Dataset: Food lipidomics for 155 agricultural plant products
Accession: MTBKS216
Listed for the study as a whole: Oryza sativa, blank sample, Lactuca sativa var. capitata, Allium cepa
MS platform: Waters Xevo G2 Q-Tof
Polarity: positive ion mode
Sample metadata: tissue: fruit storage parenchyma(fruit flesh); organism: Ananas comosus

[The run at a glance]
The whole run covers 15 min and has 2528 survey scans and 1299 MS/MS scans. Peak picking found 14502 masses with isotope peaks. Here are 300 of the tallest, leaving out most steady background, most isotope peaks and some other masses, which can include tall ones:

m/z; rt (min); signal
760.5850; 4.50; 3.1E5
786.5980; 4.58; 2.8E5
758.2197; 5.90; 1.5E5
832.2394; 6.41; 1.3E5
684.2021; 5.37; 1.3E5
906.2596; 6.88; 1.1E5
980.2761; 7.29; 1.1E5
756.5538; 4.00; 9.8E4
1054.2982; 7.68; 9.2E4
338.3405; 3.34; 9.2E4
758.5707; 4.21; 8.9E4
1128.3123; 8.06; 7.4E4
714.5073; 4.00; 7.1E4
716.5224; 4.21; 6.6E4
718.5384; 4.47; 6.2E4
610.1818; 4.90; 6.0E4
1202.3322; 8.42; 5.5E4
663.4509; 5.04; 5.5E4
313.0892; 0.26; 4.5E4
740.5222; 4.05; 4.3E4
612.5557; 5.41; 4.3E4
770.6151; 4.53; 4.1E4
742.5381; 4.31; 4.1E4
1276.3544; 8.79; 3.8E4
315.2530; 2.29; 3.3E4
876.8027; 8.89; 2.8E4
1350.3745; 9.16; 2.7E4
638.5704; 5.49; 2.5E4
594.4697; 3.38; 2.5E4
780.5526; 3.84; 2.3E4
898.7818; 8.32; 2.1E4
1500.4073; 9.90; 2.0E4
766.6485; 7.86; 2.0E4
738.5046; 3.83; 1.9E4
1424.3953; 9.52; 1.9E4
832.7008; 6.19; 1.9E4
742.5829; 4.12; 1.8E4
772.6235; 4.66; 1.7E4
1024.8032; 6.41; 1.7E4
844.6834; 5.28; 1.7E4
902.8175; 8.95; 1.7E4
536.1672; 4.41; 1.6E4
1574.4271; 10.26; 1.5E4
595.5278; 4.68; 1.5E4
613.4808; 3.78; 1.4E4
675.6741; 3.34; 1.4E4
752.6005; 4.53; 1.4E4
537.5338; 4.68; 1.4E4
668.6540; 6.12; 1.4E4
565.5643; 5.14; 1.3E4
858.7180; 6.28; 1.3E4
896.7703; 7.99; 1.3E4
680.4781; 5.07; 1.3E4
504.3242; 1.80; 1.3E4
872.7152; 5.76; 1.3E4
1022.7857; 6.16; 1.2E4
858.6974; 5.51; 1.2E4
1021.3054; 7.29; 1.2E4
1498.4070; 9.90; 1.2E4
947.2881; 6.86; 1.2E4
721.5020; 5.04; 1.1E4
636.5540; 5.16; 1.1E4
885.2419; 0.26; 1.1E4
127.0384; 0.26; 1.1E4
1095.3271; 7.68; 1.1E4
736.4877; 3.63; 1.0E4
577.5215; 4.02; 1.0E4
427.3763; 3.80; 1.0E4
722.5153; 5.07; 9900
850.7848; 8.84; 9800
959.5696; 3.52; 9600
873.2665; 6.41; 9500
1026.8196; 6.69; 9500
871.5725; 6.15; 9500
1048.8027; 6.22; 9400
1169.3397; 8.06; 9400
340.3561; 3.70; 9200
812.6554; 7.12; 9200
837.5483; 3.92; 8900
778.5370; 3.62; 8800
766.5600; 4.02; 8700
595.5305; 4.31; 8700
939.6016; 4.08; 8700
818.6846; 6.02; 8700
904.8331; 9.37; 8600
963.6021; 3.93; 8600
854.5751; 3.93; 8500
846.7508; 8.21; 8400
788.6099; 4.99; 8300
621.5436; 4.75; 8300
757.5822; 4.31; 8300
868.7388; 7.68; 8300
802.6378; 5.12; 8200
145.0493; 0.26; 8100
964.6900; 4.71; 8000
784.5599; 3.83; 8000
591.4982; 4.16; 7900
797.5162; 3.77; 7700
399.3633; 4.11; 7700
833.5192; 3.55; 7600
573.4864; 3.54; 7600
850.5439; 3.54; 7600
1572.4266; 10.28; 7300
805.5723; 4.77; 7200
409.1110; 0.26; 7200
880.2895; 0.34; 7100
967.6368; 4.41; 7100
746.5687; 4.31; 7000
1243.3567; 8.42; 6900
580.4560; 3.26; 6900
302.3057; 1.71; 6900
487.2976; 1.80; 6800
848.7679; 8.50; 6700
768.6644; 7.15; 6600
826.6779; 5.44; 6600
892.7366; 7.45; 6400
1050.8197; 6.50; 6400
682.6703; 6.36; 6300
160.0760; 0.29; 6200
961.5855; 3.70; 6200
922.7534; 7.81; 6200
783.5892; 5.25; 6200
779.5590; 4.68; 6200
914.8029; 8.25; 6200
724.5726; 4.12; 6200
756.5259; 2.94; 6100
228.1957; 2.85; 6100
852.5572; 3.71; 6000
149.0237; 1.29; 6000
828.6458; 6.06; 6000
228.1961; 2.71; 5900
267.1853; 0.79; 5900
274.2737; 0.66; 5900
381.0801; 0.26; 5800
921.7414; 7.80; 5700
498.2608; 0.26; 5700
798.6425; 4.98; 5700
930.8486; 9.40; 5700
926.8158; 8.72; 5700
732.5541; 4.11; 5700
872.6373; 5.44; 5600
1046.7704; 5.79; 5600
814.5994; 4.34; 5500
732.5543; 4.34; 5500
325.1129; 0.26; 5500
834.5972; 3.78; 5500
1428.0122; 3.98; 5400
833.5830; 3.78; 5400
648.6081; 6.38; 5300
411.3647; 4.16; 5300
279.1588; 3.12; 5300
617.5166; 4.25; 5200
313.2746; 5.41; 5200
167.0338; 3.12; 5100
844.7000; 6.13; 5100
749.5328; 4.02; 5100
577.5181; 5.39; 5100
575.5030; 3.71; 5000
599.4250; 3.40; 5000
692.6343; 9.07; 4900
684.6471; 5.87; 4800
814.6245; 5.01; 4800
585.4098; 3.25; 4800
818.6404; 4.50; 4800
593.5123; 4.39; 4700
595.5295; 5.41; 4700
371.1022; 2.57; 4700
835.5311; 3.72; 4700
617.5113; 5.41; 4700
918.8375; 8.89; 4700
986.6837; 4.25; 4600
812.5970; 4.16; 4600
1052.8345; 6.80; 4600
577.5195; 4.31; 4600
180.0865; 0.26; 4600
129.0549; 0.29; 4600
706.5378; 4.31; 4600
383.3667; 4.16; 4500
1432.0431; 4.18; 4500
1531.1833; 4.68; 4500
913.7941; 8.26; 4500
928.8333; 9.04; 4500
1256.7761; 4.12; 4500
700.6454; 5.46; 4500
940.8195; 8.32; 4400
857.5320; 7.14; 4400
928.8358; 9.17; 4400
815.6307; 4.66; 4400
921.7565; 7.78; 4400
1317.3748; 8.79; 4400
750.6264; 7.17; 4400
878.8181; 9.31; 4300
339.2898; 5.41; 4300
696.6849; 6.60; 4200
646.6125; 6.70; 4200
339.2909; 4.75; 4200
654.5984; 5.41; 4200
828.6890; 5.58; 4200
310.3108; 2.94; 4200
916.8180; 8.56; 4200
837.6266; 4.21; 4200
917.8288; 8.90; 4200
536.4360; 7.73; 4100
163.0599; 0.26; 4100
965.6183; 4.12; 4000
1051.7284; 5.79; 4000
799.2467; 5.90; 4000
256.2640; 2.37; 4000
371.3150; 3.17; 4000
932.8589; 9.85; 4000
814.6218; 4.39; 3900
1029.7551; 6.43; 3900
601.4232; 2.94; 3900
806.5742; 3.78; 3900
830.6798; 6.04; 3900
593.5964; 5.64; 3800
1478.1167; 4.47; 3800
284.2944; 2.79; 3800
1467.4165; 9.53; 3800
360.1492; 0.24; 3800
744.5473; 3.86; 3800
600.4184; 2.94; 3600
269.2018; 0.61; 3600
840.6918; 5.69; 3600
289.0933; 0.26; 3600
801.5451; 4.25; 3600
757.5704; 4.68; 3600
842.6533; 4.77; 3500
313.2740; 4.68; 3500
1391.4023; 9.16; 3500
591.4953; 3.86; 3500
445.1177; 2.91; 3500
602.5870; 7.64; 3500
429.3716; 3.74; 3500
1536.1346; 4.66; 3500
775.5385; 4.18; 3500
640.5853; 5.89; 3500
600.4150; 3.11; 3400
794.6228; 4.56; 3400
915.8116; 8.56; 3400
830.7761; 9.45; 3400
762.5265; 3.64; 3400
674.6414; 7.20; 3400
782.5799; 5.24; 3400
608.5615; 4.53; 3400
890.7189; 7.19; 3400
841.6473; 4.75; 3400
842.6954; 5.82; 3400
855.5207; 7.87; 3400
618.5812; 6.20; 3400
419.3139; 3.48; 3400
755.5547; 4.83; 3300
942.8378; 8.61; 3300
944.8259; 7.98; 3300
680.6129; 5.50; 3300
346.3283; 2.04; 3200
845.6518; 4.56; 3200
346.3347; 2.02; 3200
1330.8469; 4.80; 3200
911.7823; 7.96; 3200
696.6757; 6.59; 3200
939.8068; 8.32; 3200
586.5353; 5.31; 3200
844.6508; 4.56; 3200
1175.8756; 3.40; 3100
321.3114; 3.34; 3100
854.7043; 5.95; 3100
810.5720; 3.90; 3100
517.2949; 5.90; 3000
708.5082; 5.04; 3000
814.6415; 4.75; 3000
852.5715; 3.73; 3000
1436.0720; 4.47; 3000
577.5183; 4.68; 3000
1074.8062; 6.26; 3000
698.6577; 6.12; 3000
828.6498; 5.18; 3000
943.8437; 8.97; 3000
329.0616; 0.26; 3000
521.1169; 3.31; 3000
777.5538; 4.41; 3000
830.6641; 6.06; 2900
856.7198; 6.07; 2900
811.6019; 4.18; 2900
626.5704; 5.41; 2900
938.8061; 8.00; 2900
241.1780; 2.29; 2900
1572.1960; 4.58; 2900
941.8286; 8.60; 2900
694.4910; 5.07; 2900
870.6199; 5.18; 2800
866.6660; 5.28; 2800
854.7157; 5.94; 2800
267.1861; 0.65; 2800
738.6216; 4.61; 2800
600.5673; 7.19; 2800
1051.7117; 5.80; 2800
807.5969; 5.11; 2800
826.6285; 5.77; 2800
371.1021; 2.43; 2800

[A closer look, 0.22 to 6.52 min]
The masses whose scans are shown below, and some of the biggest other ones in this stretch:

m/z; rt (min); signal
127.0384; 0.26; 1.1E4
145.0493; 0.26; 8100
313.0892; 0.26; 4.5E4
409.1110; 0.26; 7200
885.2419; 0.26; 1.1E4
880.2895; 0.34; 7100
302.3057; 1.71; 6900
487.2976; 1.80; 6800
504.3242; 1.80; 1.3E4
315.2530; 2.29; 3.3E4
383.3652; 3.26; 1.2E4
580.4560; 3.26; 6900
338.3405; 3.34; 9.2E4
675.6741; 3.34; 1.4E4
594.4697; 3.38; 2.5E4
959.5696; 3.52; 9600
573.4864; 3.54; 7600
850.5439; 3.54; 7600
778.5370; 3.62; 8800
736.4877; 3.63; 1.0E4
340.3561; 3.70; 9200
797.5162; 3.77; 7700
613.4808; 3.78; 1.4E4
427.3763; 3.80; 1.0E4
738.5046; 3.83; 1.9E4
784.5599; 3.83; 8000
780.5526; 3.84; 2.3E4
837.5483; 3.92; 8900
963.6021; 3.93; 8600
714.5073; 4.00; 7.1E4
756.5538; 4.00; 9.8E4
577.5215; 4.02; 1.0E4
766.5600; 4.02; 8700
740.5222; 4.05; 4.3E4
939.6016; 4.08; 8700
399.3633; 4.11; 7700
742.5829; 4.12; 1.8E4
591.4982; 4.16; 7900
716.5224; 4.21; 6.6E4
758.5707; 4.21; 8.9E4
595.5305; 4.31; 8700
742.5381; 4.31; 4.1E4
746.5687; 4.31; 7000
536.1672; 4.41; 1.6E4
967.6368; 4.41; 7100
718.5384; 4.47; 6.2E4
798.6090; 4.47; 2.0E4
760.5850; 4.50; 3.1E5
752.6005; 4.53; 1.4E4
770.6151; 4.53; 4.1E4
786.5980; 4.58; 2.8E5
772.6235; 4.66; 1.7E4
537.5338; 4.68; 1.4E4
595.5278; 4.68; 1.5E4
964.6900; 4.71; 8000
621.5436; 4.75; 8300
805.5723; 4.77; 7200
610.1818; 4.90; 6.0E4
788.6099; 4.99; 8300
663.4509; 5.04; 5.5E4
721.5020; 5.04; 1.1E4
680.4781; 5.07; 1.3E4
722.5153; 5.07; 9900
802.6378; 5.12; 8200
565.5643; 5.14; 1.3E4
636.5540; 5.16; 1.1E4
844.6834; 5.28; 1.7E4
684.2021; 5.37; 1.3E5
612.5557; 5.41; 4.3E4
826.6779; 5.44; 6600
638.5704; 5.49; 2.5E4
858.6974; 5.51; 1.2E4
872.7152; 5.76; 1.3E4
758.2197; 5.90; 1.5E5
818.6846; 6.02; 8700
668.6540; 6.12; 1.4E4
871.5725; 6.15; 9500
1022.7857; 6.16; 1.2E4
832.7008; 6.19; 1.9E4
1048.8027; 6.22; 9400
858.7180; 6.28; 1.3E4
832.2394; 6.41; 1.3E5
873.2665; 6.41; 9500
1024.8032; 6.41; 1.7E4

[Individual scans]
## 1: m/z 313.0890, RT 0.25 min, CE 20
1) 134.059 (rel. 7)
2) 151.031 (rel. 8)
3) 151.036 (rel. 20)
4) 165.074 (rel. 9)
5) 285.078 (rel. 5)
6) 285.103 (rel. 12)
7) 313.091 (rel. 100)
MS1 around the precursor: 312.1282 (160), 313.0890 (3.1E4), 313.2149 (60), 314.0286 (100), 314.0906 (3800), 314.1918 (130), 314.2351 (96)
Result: Tentative composition C12H18NaO8+. This scan alone may not settle the call.

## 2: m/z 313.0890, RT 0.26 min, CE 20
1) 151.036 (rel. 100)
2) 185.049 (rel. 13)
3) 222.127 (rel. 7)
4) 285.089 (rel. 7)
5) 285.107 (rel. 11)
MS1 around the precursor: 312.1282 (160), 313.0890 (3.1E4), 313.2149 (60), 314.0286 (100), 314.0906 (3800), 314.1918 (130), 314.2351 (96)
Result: Tentative composition C12H18NaO8+.
Fragment ions: 151.036 C6H8NaO3+

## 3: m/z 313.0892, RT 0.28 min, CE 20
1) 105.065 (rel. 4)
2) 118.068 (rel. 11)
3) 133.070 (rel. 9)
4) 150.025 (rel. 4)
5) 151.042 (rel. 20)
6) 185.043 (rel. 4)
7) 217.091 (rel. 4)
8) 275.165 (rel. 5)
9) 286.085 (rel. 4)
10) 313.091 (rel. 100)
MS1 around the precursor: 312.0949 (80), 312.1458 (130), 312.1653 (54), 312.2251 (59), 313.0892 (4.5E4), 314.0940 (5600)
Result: Tentative composition C12H18NaO8+. This scan alone may not settle the call.

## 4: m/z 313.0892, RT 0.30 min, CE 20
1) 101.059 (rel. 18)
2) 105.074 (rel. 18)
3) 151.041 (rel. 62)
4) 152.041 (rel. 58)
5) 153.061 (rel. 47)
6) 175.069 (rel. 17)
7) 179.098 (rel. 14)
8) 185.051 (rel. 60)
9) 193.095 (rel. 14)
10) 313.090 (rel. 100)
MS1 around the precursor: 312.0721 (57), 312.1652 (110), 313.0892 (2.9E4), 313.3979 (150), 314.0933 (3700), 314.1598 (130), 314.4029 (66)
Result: Tentative composition C12H18NaO8+. This scan alone may not settle the call. Much of the strong signal is not assigned to this ion.

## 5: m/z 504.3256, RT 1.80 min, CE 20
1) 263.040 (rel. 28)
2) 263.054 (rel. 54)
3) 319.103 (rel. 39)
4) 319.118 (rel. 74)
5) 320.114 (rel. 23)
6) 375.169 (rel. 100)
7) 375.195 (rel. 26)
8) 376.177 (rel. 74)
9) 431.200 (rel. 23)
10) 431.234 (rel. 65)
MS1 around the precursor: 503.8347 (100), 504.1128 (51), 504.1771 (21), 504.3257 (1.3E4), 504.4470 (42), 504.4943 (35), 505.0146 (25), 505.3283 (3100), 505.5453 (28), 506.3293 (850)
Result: Tentative composition C29H47NO4P+. This scan alone may not settle the call. Much of the strong signal is not assigned to this ion.

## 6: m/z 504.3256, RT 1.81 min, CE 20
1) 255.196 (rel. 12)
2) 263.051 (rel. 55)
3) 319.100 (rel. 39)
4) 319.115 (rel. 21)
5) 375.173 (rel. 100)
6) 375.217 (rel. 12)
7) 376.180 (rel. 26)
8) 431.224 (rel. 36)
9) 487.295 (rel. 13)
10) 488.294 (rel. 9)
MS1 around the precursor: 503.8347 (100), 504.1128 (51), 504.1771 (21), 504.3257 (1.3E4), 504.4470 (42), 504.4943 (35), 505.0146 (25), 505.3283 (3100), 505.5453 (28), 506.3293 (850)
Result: Tentative composition C29H47NO4P+.

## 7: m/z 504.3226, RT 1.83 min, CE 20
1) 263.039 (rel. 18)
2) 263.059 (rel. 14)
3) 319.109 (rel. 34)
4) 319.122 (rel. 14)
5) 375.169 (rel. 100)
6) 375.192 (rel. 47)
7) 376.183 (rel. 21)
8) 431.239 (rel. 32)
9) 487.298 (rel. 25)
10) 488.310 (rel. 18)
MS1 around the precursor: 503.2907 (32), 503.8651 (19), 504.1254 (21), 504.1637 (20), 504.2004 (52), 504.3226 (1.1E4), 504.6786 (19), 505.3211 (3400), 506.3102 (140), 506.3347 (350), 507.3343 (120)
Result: Tentative composition C29H47NO4P+. This scan alone may not settle the call.
Fragment ions: 487.298 C29H44O4P+ loss of NH3; 431.239 C25H36O4P+ loss of C4H11N; 375.169 C21H28O4P+; 319.109 C17H20O4P+

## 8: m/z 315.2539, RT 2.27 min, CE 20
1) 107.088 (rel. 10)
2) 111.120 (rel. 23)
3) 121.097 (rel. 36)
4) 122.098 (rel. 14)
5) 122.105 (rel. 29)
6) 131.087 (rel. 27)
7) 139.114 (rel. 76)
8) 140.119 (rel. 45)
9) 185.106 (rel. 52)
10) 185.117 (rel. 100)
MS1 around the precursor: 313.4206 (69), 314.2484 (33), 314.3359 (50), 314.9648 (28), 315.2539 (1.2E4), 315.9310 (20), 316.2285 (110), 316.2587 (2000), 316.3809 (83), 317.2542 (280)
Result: Ion formula C18H35O4+; adduct and structure open. Much of the strong signal is not assigned to this ion.

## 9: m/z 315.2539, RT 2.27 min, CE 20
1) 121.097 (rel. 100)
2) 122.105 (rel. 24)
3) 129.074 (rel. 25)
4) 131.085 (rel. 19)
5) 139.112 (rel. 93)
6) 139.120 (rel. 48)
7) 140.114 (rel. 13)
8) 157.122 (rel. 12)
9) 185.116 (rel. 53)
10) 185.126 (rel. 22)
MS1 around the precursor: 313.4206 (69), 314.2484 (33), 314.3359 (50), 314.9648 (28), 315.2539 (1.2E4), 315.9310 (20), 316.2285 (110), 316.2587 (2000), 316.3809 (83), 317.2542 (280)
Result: Ion formula C18H35O4+; adduct and structure open. This scan alone may not settle the call. Much of the strong signal is not assigned to this ion.

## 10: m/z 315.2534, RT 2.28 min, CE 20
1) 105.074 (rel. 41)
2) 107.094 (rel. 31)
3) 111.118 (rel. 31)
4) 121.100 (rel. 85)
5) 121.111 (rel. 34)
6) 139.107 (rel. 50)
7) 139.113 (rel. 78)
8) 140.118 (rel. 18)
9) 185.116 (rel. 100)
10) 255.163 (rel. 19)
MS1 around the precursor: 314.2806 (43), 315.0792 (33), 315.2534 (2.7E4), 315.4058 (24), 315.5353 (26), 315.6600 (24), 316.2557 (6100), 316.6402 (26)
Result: Tentatively Dibutyl sebacate, CCCCOC(=O)CCCCCCCCC(=O)OCCCC (C18H34O4, [M+H]+). Class: Fatty Acyls.
Candidates for C18H34O4 [M+H]+, with the chance of each: Dibutyl sebacate, CCCCOC(=O)CCCCCCCCC(=O)OCCCC, p=59%; bis(2-methylpropyl) decanedioate, CC(C)COC(=O)CCCCCCCCC(=O)OCC(C)C, p=6%; not listed, p=35%
Fragment ions: 185.116 C10H17O3+; 139.113 C9H15O+; 121.100 C9H13+; 111.118 C8H15+

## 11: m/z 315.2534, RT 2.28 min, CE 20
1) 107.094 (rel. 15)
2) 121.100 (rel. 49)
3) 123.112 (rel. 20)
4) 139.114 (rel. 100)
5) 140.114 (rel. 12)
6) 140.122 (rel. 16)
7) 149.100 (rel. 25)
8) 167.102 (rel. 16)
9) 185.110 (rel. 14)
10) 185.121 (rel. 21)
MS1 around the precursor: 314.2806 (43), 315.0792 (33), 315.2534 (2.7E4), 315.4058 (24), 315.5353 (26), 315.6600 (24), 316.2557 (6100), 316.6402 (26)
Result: Ion formula C18H35O4+; adduct and structure open. This scan alone may not settle the call. Much of the strong signal is not assigned to this ion.

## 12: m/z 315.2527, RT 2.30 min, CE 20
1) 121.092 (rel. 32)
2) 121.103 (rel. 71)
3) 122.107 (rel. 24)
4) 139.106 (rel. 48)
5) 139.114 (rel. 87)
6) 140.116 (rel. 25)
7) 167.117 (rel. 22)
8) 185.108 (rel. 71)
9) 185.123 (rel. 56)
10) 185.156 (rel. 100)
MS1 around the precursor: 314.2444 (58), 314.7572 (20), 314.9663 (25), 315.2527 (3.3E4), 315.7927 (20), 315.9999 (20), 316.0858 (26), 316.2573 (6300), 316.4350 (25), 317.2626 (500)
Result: Tentative composition C18H35O4+. Much of the strong signal is not assigned to this ion.

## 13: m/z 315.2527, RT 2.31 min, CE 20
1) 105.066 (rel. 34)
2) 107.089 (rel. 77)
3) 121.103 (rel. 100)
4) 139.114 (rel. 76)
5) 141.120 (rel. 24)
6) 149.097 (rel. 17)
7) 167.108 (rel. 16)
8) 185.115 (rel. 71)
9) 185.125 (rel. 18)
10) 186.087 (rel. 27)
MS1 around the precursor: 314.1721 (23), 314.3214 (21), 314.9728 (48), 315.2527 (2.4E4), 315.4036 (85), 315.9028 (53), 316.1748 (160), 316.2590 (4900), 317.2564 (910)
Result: Tentatively Dibutyl sebacate, CCCCOC(=O)CCCCCCCCC(=O)OCCCC (C18H34O4, [M+H]+). Much of the strong signal is not assigned to this ion.

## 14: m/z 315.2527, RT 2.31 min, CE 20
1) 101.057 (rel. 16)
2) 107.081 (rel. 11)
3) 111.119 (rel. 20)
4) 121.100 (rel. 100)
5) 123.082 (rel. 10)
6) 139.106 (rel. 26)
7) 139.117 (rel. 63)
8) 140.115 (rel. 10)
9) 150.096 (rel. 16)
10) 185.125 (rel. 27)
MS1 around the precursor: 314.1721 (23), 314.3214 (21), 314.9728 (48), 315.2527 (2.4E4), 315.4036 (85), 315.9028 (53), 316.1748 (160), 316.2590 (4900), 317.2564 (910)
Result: Ion formula C18H35O4+; adduct and structure open. This scan alone may not settle the call. Much of the strong signal is not assigned to this ion.

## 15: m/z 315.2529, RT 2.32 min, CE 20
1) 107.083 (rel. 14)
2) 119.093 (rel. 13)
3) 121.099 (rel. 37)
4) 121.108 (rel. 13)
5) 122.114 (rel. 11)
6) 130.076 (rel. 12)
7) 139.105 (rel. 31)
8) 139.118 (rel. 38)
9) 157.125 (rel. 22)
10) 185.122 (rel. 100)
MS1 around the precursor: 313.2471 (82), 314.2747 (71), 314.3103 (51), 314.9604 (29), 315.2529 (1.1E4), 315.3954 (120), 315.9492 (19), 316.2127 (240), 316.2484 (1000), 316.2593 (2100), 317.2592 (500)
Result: Tentative composition C18H35O4+. This scan alone may not settle the call. Much of the strong signal is not assigned to this ion.

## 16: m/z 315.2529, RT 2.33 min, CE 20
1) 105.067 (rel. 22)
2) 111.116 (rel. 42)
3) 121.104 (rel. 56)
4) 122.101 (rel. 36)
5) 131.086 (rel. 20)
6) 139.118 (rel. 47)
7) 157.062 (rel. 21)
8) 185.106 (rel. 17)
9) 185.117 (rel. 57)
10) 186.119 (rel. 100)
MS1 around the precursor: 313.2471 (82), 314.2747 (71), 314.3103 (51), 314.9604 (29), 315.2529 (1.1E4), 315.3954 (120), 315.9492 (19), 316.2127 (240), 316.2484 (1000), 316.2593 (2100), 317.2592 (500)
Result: Tentative composition C18H35O4+. Much of the strong signal is not assigned to this ion.

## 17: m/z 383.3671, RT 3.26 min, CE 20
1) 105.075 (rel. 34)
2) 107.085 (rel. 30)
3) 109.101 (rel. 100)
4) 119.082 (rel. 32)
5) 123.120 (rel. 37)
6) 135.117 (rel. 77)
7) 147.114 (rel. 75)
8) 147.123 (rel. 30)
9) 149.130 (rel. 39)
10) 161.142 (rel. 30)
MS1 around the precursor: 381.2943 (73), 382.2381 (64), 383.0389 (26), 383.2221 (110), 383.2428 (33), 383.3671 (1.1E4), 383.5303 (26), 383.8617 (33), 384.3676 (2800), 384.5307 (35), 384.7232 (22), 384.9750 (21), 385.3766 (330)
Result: By mass alone: 161.142 C6H17N4O+, 147.123 C5H15N4O+, 135.117 C10H15+. No formula scored well. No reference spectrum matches.

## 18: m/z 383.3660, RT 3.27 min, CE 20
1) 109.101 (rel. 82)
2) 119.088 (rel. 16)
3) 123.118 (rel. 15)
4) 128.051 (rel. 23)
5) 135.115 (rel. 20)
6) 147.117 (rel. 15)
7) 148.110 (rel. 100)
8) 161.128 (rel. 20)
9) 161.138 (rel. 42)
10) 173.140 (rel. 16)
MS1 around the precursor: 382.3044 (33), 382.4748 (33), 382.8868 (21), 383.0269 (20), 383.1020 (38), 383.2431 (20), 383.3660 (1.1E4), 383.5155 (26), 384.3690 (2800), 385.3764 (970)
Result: Tentative composition C28H47+. Much of the strong signal is not assigned to this ion.

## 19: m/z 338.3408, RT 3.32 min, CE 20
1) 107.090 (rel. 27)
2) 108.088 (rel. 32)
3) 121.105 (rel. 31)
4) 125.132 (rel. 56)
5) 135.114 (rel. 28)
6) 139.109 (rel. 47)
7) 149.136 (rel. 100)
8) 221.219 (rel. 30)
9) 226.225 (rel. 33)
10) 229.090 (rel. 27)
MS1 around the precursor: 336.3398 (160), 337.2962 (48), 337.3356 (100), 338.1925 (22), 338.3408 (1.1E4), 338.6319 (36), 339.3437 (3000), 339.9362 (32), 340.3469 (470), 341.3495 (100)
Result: Tentative composition C22H44NO+. Much of the strong signal is not assigned to this ion.

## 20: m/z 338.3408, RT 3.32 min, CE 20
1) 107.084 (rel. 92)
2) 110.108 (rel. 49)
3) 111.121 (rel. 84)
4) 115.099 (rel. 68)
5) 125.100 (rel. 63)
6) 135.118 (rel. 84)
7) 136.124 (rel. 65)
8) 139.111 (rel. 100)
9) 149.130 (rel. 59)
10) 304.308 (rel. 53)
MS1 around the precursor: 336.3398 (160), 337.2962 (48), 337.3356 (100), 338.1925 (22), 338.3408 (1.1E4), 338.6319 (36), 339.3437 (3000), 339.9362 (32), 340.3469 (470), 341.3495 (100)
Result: Tentative composition C22H44NO+. This scan alone may not settle the call. Much of the strong signal is not assigned to this ion.

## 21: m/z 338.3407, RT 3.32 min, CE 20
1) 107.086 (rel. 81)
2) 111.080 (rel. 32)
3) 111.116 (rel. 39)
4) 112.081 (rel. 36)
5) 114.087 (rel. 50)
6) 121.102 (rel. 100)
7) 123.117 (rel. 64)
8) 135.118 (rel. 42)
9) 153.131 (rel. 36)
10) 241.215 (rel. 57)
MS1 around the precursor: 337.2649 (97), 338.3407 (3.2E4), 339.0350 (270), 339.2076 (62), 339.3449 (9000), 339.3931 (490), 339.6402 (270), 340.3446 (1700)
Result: Tentative composition C22H44NO+. This scan alone may not settle the call. Much of the strong signal is not assigned to this ion.

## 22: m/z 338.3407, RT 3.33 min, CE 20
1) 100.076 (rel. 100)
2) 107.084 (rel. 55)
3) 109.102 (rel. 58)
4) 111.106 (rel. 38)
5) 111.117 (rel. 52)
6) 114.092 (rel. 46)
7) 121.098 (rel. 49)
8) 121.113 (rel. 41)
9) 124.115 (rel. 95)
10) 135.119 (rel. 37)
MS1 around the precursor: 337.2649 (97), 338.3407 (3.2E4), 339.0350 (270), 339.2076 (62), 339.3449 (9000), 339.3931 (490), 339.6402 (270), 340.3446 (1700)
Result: Tentative composition C22H44NO+.
Fragment ions: 135.119 C10H15+; 114.092 C6H12NO+; 111.117 C8H15+; 109.102 C8H13+; 107.084 C8H11+; 100.076 C5H10NO+

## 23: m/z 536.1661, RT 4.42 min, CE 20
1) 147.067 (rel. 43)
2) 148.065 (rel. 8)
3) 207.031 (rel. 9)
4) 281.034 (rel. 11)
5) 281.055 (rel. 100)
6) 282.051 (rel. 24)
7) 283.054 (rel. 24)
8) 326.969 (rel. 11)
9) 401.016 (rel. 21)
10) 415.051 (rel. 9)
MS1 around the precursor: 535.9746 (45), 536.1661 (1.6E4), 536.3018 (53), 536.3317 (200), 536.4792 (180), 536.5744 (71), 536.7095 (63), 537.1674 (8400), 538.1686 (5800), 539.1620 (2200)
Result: Reads as siloxane background ion.

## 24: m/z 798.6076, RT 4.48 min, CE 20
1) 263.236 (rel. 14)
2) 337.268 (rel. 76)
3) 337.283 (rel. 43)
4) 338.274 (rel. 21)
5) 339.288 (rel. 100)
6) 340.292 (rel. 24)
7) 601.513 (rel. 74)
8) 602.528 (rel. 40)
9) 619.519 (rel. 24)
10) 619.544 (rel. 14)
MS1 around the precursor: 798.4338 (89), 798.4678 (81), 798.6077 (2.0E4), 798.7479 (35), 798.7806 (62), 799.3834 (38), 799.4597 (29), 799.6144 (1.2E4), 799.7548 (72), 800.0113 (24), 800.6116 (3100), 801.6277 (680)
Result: C45H85NO8P+; most likely C45H84NO8P as [M+H]+. No structure assigned. Class: Glycerophospholipids. This scan alone may not settle the call.
Fragment ions: 339.288 C21H39O3+; 263.236 C18H31O+

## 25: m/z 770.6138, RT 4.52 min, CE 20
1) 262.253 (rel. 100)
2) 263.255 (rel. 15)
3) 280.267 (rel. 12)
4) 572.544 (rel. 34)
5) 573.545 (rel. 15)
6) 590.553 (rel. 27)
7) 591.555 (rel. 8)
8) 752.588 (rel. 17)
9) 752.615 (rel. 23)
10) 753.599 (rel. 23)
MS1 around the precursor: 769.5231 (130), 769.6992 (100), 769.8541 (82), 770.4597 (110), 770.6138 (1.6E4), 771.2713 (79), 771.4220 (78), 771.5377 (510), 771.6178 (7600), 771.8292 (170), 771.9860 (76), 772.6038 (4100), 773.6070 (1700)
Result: Lipid HexCer 38:2;O3 (C44H83NO9, [M+H]+); chains and positions are not fixed.
Fragment ions: 590.553 C38H72NO3+; 572.544 C38H70NO2+; 262.253 C18H32N+

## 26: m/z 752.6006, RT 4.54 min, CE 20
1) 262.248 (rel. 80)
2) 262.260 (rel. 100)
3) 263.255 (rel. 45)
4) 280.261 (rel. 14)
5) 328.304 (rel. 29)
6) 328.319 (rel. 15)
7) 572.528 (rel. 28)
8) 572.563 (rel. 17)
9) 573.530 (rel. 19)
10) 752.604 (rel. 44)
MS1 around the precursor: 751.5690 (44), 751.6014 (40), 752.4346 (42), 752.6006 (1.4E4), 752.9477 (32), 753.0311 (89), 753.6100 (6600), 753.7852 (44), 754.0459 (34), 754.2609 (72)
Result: Elutes with scan 25, and together they fit one molecule, C44H83NO9, as [M+H]+ there and [M+H-H2O]+ here. The ion is then C44H82NO8+.

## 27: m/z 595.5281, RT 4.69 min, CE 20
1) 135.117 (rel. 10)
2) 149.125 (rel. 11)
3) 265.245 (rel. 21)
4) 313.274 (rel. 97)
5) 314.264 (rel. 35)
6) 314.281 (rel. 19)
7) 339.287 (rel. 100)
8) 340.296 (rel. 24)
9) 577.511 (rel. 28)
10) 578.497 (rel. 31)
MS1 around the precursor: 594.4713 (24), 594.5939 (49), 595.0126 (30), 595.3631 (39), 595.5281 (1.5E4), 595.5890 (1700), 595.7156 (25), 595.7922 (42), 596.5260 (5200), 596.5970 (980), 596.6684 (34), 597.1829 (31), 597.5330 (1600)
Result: Tentative composition C37H71O5+.
Fragment ions: 339.287 C21H39O3+; 313.274 C19H37O3+; 135.117 C10H15+

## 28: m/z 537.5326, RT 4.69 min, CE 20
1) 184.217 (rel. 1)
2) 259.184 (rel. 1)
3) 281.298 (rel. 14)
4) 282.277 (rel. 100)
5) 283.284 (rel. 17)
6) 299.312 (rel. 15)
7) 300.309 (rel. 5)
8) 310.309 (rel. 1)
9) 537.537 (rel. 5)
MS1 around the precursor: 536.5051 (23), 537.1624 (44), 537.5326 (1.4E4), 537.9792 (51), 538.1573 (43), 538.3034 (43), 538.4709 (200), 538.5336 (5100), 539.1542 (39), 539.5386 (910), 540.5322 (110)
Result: Likely N-[2-(hexadecanoylamino)ethyl]hexadecanamide, CCCCCCCCCCCCCCCC(=O)NCCNC(=O)CCCCCCCCCCCCCCC or a close isomer (C34H68N2O2, [M+H]+). Class: Fatty Acyls.
Fragment ions: 537.537 precursor; 282.277 C18H36NO+; 281.298 C18H37N2+

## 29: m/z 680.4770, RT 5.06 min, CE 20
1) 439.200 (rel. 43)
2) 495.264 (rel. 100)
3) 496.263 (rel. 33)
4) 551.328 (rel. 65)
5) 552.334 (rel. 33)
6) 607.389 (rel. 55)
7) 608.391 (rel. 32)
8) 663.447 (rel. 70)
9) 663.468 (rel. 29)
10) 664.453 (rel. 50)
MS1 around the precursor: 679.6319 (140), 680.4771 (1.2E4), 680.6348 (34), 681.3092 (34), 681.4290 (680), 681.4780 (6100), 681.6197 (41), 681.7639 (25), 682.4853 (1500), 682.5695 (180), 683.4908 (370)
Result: Tentative composition C42H67NO4P+.
Fragment ions: 664.453 C41H63NO4P+ loss of CH4; 663.447 C42H64O4P+ loss of NH3; 608.391 C37H55NO4P+ loss of C5H12; 607.389 C38H56O4P+ loss of C4H11N; 551.328 C34H48O4P+; 496.263 C29H39NO4P+; 495.264 C30H40O4P+; 439.200 C26H32O4P+

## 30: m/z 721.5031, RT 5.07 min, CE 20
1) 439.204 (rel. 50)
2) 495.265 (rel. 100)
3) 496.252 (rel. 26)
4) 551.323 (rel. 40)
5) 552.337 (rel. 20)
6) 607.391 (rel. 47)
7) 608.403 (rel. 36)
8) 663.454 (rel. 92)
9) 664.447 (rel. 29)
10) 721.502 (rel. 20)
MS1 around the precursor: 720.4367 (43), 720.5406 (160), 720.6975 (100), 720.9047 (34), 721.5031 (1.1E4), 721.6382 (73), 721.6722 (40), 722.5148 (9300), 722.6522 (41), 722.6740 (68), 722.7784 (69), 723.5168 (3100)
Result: Tentative composition C44H70N2O4P+. This ion alone may not settle the call.
Fragment ions: 721.502 precursor; 664.447 C41H63NO4P+ loss of C3H7N; 663.454 C42H64O4P+ loss of C2H6N2; 607.391 C38H56O4P+; 551.323 C34H48O4P+; 495.265 C30H40O4P+; 439.204 C26H32O4P+

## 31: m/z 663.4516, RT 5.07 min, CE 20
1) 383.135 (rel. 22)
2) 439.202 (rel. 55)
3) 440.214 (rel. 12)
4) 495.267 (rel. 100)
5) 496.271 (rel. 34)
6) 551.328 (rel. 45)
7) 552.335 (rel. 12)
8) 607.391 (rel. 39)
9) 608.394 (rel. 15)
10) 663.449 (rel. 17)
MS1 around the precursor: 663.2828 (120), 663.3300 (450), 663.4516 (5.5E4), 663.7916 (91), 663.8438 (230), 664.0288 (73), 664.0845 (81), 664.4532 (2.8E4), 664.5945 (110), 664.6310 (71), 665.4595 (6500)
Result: C42H63O4P, seen as [M+H]+. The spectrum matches Tris(2,4-di-tert-butylphenyl)phosphate, CC(C)(C)c1ccc(OP(=O)(Oc2ccc(C(C)(C)C)cc2C(C)(C)C)Oc2ccc(C(C)(C)C)cc2C(C)(C)C)c(C(C)(C)C)c1 (MSI level 2). Belongs to Organic phosphoric acids and derivatives.
Fragment ions: 663.449 precursor; 607.391 C38H56O4P+ loss of C4H8; 551.328 C34H48O4P+; 495.267 C30H40O4P+; 439.202 C26H32O4P+

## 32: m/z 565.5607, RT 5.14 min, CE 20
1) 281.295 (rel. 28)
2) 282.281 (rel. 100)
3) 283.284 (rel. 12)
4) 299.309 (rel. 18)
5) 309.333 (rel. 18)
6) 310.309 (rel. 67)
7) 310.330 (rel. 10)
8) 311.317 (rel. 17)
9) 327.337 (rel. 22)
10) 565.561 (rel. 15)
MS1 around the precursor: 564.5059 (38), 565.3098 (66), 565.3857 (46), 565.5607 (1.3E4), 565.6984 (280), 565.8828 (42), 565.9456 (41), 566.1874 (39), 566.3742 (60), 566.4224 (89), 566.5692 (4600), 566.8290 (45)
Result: Likely N-[2-(hexadecanoylamino)ethyl]octadecanamide, CCCCCCCCCCCCCCCCCC(=O)NCCNC(=O)CCCCCCCCCCCCCCC or a close isomer (C36H72N2O2, [M+H]+). Class: Fatty Acyls.
Fragment ions: 565.561 precursor; 327.337 C20H43N2O+; 310.309 C20H40NO+; 282.281 C18H36NO+; 281.295 C18H37N2+

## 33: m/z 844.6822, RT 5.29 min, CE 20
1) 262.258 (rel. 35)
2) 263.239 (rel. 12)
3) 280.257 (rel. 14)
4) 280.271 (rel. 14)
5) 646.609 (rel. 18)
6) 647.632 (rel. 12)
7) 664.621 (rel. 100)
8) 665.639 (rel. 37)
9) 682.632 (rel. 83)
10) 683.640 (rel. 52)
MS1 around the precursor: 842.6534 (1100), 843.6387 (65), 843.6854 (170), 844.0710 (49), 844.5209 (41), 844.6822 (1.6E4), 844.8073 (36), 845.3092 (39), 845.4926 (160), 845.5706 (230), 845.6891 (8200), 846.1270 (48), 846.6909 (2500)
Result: Likely the lipid HexCer 42:1;O4 (C48H93NO10, [M+H]+).
Fragment ions: 682.632 C42H84NO5+; 665.639 C43H85O4+; 664.621 C42H82NO4+; 647.632 C43H83O3+; 646.609 C42H80NO3+; 263.239 C18H31O+

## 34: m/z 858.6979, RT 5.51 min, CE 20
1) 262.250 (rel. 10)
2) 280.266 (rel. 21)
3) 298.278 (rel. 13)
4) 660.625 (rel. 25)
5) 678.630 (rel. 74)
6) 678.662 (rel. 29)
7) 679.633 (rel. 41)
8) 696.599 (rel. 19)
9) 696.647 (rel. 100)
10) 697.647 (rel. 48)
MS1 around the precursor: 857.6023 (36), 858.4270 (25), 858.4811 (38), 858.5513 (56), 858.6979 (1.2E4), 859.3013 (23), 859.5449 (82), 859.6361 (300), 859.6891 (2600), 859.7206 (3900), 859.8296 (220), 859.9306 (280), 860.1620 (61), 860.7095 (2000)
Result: C49H96NO10+; most likely C49H95NO10 as [M+H]+. No structure assigned.
Fragment ions: 697.647 C47H85O3+; 696.647 C43H86NO5+; 679.633 C47H83O2+; 678.662 C47H84NO+; 660.625 C43H82NO3+; 280.266 C18H34NO+

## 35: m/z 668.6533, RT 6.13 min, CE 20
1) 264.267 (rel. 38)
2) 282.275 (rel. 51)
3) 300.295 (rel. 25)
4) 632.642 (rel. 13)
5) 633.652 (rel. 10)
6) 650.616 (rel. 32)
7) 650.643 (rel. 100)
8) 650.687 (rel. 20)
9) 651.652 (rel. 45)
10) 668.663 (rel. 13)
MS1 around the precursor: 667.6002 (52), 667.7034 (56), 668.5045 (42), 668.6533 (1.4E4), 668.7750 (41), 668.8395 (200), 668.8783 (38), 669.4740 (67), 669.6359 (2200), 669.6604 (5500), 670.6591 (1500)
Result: Likely the lipid Cer 42:0;O3 (C42H85NO4, [M+H]+).
Fragment ions: 668.663 precursor; 650.643 C42H84NO3+ loss of H2O; 264.267 C18H34N+

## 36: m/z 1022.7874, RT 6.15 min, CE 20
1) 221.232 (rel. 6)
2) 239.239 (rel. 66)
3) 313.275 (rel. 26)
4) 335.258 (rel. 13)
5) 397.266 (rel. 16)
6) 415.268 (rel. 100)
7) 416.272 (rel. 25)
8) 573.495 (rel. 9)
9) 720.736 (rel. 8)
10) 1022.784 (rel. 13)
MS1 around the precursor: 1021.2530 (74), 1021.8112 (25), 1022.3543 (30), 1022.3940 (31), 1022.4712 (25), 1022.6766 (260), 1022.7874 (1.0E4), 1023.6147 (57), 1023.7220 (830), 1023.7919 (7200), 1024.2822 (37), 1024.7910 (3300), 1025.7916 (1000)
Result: Tentatively CCC=CCC=CCC=CCCCCCCCC(=O)OCC(COC1OC(C(=O)O)C(O)C(O)C1OC(=O)CCCCCCCCCCCCCCC)OC(=O)CCCCCCCCCCCCCCC or a related isomer (C59H104O12, [M+NH4]+).
Fragment ions: 1022.784 precursor; 720.736 C51H94N+; 335.258 C21H35O3+; 313.275 C19H37O3+; 239.239 C16H31O+

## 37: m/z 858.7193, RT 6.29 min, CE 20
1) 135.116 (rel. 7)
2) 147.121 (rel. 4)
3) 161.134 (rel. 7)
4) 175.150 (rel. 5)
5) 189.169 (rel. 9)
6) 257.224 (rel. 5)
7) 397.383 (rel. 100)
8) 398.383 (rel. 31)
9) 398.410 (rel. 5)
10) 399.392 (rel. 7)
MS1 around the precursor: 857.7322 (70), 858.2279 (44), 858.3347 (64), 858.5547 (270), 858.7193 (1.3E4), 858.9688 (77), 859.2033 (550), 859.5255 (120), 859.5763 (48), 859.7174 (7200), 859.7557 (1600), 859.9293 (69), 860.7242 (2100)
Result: Likely Sitoindoside II, CCCCCCCCC=CCCCCCCCC(=O)OCC1OC(OC2CCC3(C)C(=CCC4C3CCC3(C)C(C(C)CCC(CC)C(C)C)CCC43)C2)C(O)C(O)C1O or a close isomer (C53H92O7, [M+NH4]+).
Candidates for C53H92O7 [M+NH4]+, with the chance of each: Sitoindoside II, CCCCCCCCC=CCCCCCCCC(=O)OCC1OC(OC2CCC3(C)C(=CCC4C3CCC3(C)C(C(C)CCC(CC)C(C)C)CCC43)C2)C(O)C(O)C1O, p=42%; not listed, p=58%
Fragment ions: 397.383 C29H49+; 257.224 C19H29+; 161.134 C12H17+; 135.116 C10H15+

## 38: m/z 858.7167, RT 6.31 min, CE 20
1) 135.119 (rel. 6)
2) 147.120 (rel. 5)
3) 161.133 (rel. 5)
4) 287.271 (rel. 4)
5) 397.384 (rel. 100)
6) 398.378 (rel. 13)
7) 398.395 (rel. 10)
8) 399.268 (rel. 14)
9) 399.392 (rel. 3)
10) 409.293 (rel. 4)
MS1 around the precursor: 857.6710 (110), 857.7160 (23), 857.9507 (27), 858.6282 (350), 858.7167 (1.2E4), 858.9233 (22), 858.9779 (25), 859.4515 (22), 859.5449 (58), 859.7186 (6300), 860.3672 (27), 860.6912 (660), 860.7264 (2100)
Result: C53H96NO7+; most likely C53H92O7 as [M+NH4]+. No structure assigned. Class: Steroids and steroid derivatives.
Fragment ions: 399.268 C29H35O+; 398.395 C25H52NO2+; 398.378 C28H48N+; 397.384 C29H49+; 161.133 C12H17+; 135.119 C10H15+

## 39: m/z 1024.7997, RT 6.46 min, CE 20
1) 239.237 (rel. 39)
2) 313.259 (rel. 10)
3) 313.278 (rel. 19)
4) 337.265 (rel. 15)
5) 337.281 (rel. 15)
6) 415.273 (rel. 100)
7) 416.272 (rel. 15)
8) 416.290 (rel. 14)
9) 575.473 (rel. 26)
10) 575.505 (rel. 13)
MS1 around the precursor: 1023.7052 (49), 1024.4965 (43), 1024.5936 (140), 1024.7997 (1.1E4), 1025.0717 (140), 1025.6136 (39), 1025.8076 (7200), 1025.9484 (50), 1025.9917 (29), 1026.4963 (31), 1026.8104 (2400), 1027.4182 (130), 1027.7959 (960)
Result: Ion formula C59H110NO12+; adduct and structure open. Class: Organooxygen compounds. This scan alone may not settle the call.
Fragment ions: 575.505 C37H67O4+; 239.237 C16H31O+

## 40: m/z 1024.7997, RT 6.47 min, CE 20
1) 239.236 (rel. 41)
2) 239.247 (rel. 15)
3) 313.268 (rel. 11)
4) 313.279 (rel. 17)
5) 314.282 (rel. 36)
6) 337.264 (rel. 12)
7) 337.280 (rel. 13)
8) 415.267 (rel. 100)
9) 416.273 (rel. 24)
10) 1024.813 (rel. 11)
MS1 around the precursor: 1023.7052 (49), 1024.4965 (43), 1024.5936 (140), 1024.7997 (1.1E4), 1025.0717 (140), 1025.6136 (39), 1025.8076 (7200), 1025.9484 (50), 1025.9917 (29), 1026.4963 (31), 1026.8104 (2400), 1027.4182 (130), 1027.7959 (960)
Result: Ion formula C59H110NO12+; adduct and structure open. Class: Organooxygen compounds. This scan alone may not settle the call.
Fragment ions: 1024.813 precursor; 314.282 C22H36N+; 239.236 C16H31O+

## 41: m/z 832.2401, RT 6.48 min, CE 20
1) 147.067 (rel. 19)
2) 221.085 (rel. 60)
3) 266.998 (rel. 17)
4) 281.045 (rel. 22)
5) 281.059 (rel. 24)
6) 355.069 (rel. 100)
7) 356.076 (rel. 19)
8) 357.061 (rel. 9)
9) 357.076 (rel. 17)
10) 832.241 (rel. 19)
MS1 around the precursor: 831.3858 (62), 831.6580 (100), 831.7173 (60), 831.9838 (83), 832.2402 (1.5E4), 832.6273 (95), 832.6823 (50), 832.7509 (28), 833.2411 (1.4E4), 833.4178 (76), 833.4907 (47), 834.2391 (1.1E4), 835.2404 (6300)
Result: Reads as siloxane background ion. This scan alone may not settle the call.

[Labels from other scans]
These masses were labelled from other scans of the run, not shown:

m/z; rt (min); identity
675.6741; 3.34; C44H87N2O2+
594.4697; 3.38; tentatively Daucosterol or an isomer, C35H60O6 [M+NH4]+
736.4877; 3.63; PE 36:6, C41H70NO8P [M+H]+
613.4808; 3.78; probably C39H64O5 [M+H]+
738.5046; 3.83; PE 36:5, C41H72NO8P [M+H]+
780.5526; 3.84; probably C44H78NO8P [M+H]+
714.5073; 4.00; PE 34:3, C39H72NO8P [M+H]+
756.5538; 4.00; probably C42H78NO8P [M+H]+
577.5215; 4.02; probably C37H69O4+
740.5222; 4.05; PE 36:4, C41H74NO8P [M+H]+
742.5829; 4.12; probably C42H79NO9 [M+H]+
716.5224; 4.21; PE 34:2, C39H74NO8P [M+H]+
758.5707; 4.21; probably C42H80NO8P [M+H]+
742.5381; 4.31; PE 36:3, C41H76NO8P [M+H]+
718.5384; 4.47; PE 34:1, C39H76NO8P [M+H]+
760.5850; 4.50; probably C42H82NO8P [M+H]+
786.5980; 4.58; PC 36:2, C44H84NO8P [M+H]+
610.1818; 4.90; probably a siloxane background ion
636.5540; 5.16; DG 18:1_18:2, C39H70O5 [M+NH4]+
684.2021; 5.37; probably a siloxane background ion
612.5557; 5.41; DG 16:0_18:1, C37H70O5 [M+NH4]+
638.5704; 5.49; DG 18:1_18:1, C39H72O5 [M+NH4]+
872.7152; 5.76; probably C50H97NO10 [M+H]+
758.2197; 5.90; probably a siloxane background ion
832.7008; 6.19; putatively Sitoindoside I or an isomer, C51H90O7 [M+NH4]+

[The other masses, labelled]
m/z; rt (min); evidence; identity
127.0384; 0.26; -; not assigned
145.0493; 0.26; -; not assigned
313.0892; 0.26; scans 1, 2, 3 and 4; tentatively C12H18NaO8+
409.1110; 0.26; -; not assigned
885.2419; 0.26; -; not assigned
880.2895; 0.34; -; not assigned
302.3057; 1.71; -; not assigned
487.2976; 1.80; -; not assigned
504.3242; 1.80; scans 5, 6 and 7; tentatively C29H47NO4P+ (the spectrum may be mixed)
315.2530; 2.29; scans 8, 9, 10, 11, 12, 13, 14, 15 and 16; tentatively Dibutyl sebacate, C18H34O4 [M+H]+, usually a lab contaminant
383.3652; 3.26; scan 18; tentatively C28H47+ (the spectrum may be mixed)
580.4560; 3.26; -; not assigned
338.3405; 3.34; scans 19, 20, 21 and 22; tentatively C22H44NO+ (the spectrum may be mixed)
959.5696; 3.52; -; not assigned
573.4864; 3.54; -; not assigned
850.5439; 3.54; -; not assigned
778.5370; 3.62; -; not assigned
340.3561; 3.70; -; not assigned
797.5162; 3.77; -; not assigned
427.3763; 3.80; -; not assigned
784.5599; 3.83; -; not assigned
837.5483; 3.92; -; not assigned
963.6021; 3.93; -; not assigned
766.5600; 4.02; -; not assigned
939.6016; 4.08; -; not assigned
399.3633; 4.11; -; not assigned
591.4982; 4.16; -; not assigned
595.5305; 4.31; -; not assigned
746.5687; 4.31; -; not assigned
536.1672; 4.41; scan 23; probably a siloxane background ion
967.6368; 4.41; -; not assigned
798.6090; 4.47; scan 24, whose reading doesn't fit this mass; not assigned
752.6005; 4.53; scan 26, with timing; probably [M+H-H2O]+ of the molecule that gives 770.6151 (HexCer 38:2;O3)
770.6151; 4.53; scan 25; HexCer 38:2;O3, C44H83NO9 [M+H]+
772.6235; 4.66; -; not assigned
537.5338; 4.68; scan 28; likely N-[2-(hexadecanoylamino)ethyl]hexadecanamide or an isomer, C34H68N2O2 [M+H]+, usually a lab contaminant
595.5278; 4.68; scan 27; tentatively C37H71O5+
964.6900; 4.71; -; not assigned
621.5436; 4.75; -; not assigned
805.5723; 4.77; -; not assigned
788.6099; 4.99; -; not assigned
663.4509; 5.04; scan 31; putatively Tris(2,4-di-tert-butylphenyl)phosphate, C42H63O4P [M+H]+, usually a lab contaminant
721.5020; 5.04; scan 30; tentatively C44H70N2O4P+
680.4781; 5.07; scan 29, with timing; probably [M+NH4]+ of the molecule that gives 663.4509 (putatively Tris(2,4-di-tert-butylphenyl)phosphate), usually a lab contaminant
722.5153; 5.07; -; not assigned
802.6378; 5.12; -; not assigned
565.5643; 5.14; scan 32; likely N-[2-(hexadecanoylamino)ethyl]octadecanamide or an isomer, C36H72N2O2 [M+H]+, usually a lab contaminant
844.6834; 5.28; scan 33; likely HexCer 42:1;O4, C48H93NO10 [M+H]+
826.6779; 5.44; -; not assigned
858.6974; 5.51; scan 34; probably C49H95NO10 [M+H]+
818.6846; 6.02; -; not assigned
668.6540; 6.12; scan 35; likely Cer 42:0;O3, C42H85NO4 [M+H]+
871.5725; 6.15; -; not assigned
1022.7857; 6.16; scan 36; tentatively CCC=CCC=CCC=CCCCCCCCC(=O)OCC(COC1OC(C(=O)O)C(O)C(O)C1OC(=O)CCCCCCCCCCCCCCC)OC(=O)CCCCCCCCCCCCCCC or an isomer, C59H104O12 [M+NH4]+
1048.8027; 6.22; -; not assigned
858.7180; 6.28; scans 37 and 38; likely Sitoindoside II or an isomer, C53H92O7 [M+NH4]+
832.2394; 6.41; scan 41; probably a siloxane background ion
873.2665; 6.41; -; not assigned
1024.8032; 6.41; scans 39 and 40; probably C59H110NO12+

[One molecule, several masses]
- At 4.53 min, 2 masses probably come from one molecule, HexCer 38:2;O3 (C44H83NO9): 770.6151 [M+H]+ and 752.6005 [M+H-H2O]+.
- At 5.04 min, 2 masses probably come from one molecule, putatively Tris(2,4-di-tert-butylphenyl)phosphate (C42H63O4P), usually a lab contaminant: 663.4509 [M+H]+ and 680.4781 [M+NH4]+.